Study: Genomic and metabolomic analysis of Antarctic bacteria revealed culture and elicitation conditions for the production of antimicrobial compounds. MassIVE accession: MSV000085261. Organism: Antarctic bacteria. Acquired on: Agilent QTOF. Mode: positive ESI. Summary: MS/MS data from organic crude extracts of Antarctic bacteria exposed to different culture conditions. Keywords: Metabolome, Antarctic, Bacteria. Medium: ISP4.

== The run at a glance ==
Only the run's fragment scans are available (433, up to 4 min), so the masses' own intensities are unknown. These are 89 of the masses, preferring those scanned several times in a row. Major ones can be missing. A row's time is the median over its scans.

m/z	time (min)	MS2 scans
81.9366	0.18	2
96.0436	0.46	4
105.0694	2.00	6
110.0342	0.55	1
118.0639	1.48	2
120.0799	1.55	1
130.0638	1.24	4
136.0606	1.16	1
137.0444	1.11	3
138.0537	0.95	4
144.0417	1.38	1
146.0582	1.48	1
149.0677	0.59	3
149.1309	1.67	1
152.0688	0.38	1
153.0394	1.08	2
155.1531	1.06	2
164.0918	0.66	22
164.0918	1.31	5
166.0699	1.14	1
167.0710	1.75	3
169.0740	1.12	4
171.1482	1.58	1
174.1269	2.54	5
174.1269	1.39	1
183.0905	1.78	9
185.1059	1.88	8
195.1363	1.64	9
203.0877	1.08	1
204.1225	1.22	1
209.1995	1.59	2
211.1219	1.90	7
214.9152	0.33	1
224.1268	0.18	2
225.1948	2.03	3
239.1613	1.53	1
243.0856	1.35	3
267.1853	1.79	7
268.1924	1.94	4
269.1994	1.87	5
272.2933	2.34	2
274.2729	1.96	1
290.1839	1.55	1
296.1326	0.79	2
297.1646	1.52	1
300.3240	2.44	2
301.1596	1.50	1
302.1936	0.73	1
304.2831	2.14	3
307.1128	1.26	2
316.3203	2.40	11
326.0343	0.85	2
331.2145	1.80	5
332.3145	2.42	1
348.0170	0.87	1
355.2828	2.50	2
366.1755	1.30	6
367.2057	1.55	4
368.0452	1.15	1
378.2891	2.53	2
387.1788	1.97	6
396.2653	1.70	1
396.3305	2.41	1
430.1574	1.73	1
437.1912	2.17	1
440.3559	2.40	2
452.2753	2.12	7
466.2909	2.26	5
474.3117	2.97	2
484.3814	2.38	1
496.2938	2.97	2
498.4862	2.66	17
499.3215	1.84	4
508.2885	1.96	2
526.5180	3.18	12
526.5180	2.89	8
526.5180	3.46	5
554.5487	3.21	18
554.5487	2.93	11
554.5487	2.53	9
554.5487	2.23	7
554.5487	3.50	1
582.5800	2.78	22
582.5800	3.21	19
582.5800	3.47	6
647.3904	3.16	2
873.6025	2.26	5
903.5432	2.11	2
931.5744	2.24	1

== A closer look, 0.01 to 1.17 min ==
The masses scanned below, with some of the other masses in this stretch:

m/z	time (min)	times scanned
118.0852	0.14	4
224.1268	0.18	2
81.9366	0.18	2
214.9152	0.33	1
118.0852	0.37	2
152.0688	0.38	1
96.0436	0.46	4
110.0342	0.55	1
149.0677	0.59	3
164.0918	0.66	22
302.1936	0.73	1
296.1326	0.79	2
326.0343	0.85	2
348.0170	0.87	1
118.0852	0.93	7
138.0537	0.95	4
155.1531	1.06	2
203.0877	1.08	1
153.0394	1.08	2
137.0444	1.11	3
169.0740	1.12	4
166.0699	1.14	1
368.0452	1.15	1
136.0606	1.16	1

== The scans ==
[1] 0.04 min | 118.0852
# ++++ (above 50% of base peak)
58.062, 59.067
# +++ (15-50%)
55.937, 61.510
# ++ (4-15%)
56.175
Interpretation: Best ion formula, uncertain: C5H12NO2+. Much of the strong signal is not assigned to this ion.

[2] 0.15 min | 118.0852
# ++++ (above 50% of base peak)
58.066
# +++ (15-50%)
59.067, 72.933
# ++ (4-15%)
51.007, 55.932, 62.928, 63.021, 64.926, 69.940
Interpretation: The ion is C5H12NO2+. This scan alone may not settle the call. Confidence 0.96.
Peaks:
  58.066 C3H8N+ loss of C2H4O2

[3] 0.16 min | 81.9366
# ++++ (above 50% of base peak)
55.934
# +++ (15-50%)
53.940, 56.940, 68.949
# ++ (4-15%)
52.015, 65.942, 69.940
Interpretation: Likely inorganic or metal-containing ion. Confidence 0.80.

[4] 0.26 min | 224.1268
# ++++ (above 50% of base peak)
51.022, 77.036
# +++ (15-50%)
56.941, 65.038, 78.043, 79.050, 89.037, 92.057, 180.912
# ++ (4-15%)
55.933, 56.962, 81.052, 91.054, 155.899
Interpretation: The ion is C12H18NO3+. This scan alone may not settle the call. Much of the strong signal is not assigned to this ion.

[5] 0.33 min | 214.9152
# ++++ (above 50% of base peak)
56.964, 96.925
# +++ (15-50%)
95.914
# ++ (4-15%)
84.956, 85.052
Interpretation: Likely inorganic or metal-containing ion. Confidence 0.80.

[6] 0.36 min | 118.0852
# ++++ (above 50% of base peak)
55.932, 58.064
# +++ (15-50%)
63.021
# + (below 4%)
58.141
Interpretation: The ion is C5H12NO2+. This scan alone may not settle the call. Confidence 0.96.
Peaks:
  58.064 C3H8N+ loss of C2H4O2

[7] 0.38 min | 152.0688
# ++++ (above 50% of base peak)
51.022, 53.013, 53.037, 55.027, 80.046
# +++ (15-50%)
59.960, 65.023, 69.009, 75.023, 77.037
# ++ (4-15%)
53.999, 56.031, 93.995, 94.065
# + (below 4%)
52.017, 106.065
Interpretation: Best ion formula, uncertain: C8H10NO2+. This scan alone may not settle the call. Much of the strong signal is not assigned to this ion.

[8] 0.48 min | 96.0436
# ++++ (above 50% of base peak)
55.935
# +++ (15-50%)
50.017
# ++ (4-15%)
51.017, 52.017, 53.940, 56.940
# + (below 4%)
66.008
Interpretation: The ion is C5H6NO+. This scan alone may not settle the call. Much of the strong signal is not assigned to this ion.

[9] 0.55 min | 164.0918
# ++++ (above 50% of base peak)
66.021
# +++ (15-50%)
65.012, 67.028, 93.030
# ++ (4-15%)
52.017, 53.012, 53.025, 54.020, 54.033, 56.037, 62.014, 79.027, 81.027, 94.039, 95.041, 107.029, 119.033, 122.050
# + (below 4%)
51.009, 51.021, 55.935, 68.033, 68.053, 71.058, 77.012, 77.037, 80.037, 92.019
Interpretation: Likely 6-dimethylaminopurine, CN(C)c1ncnc2nc[nH]c12 (C7H9N5, [M+H]+). Confidence 0.86.
Candidates for C7H9N5 [M+H]+, with the chance of each:
  6-dimethylaminopurine, CN(C)c1ncnc2nc[nH]c12 (0.86)
  none of these (0.14)
Peaks:
  94.039 C4H4N3+ loss of C3H6N2
  67.028 C3H3N2+ loss of C4H7N3
  65.012 C3HN2+ loss of C4H9N3
  54.033 C3H4N+
  53.012 C2HN2+
  52.017 C3H2N+

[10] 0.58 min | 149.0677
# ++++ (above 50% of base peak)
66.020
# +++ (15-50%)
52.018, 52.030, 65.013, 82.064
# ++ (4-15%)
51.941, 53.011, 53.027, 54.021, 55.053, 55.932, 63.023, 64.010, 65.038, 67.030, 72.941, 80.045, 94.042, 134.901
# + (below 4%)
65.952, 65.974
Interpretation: Best ion formula, uncertain: C6H10N2NaO+. Another ion of the same compound would help confirm this. Confidence 0.62.
Peaks:
  82.064 C5H8N+ loss of CH2NNaO
  67.030 C3H3N2+ loss of C3H7NaO
  65.038 C5H5+ loss of CH5N2NaO
  65.013 C3HN2+
  63.023 C5H3+
  55.053 C4H7+ loss of C2H3N2NaO
  52.018 C3H2N+ loss of C3H8NNaO

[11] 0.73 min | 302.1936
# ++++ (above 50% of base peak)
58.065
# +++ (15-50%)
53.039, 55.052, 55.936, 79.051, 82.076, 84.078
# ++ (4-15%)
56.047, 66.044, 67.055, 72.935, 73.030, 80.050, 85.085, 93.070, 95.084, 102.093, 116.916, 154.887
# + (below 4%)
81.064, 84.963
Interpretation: Likely formula C15H27NO5 ([M+H]+, ion C15H28NO5+). This scan alone may not settle the call. Confidence 0.76.
Candidates for C15H27NO5 [M+H]+, with the chance of each:
  CC1(C)CC(OC(=O)CCC(=O)O)CC(C)(C)N1CCO (0.08)
  CC1(C)CC(O)CC(C)(C)N1CCOC(=O)CCC(=O)O (0.03)
  none of these (0.89)
Peaks:
  95.084 C7H11+
  93.070 C7H9+
  80.050 C5H6N+
  73.030 C3H5O2+
  67.055 C5H7+
  58.065 C3H8N+
  53.039 C4H5+

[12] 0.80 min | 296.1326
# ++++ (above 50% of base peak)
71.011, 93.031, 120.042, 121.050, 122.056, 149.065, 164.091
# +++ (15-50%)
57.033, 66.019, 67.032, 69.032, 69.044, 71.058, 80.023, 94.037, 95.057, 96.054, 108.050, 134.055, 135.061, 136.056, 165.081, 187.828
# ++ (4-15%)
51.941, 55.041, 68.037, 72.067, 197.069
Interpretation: Likely N6,N6-Dimethyladenosine, CN(C)c1ncnc2c1ncn2C1OC(CO)C(O)C1O (C12H17N5O4, [M+H]+). Confidence 0.88.
Candidates for C12H17N5O4 [M+H]+, with the chance of each:
  N6,N6-Dimethyladenosine, CN(C)c1ncnc2c1ncn2C1OC(CO)C(O)C1O (0.88)
  none of these (0.12)
Peaks:
  134.055 C3H8N3O3+
  96.054 C4H6N3+
  80.023 C3H2N3+
  69.044 C3H5N2+
  69.032 C4H5O+
  57.033 C3H5O+

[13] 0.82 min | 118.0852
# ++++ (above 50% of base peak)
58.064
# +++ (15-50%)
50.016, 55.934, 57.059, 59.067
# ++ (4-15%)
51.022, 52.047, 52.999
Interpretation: Best ion formula, uncertain: C5H12NO2+. Confidence 0.89. Class: Carboxylic acids and derivatives.
Peaks:
  58.064 C3H8N+ loss of C2H4O2

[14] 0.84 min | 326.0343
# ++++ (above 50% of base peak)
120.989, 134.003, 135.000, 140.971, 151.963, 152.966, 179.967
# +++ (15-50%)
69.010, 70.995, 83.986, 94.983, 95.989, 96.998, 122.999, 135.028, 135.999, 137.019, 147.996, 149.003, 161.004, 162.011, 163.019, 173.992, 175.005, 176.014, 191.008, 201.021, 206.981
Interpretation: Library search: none. No formula scored well. Small ions: 69.010 C2HN2O+.

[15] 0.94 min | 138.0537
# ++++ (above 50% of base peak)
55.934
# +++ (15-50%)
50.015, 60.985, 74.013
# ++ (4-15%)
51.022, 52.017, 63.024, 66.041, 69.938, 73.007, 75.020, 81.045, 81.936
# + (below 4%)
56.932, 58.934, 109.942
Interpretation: The ion is C7H8NO2+. This scan alone may not settle the call. Much of the strong signal is not assigned to this ion.

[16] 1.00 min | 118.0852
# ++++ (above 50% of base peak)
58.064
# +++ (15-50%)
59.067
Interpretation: The ion is C5H12NO2+. Confidence 0.91. Class: Carboxylic acids and derivatives.
Peaks:
  58.064 C3H8N+ loss of C2H4O2

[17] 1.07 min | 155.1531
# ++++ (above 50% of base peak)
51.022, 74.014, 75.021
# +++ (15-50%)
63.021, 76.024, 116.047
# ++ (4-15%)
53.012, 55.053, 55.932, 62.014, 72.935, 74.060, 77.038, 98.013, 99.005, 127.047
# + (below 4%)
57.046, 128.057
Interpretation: Best ion formula, uncertain: C9H19N2+. This scan alone may not settle the call.

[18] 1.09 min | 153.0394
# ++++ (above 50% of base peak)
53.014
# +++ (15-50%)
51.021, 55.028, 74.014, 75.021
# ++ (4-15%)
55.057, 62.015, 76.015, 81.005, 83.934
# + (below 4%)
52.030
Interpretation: Likely formula C5H4N4O2 ([M+H]+, ion C5H5N4O2+). This scan alone may not settle the call. Confidence 0.80.
Peaks:
  55.028 C2H3N2+ loss of C3H2N2O2
  53.014 C2HN2+

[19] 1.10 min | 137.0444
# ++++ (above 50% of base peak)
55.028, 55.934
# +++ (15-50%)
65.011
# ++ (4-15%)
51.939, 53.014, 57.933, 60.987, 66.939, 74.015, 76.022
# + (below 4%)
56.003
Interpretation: Best ion formula, uncertain: C5H5N4O+. This scan alone may not settle the call. Much of the strong signal is not assigned to this ion.

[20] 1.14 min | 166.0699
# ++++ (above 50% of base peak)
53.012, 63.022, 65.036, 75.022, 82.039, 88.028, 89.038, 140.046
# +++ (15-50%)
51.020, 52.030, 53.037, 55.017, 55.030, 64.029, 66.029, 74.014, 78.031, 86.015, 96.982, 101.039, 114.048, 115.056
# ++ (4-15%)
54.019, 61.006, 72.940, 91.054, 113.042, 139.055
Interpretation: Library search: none. No formula scored well. Small ions: 91.054 C7H7+, 55.030 C2H3N2+, 53.012 C2HN2+.

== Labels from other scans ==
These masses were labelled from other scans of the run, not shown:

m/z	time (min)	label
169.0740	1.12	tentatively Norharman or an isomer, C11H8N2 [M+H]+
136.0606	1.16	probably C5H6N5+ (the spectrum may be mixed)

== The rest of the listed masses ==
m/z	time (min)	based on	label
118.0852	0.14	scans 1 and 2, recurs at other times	tentatively C5H12NO2+ (the spectrum may be mixed) (perhaps background, or a peak's tail)
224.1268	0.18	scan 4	probably C12H18NO3+ (the spectrum may be mixed)
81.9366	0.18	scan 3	probably an inorganic or metal-containing ion
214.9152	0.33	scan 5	probably an inorganic or metal-containing ion
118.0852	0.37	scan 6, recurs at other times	probably C5H12NO2+ (perhaps background, or a peak's tail)
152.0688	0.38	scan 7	tentatively C8H10NO2+ (the spectrum may be mixed)
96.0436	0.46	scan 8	probably C5H6NO+ (the spectrum may be mixed)
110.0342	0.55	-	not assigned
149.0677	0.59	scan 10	tentatively C6H10N2NaO+
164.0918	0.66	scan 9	likely 6-dimethylaminopurine, C7H9N5 [M+H]+
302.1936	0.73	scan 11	probably C15H27NO5 [M+H]+
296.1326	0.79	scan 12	likely N6,N6-Dimethyladenosine, C12H17N5O4 [M+H]+
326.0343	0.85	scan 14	not assigned
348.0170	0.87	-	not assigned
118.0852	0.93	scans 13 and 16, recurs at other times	tentatively C5H12NO2+ (perhaps background, or a peak's tail)
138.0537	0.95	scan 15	probably C7H8NO2+ (the spectrum may be mixed)
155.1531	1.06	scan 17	tentatively C9H19N2+
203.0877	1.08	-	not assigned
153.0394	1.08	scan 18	probably C5H4N4O2 [M+H]+
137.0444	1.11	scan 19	tentatively C5H5N4O+ (the spectrum may be mixed)
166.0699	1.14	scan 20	not assigned
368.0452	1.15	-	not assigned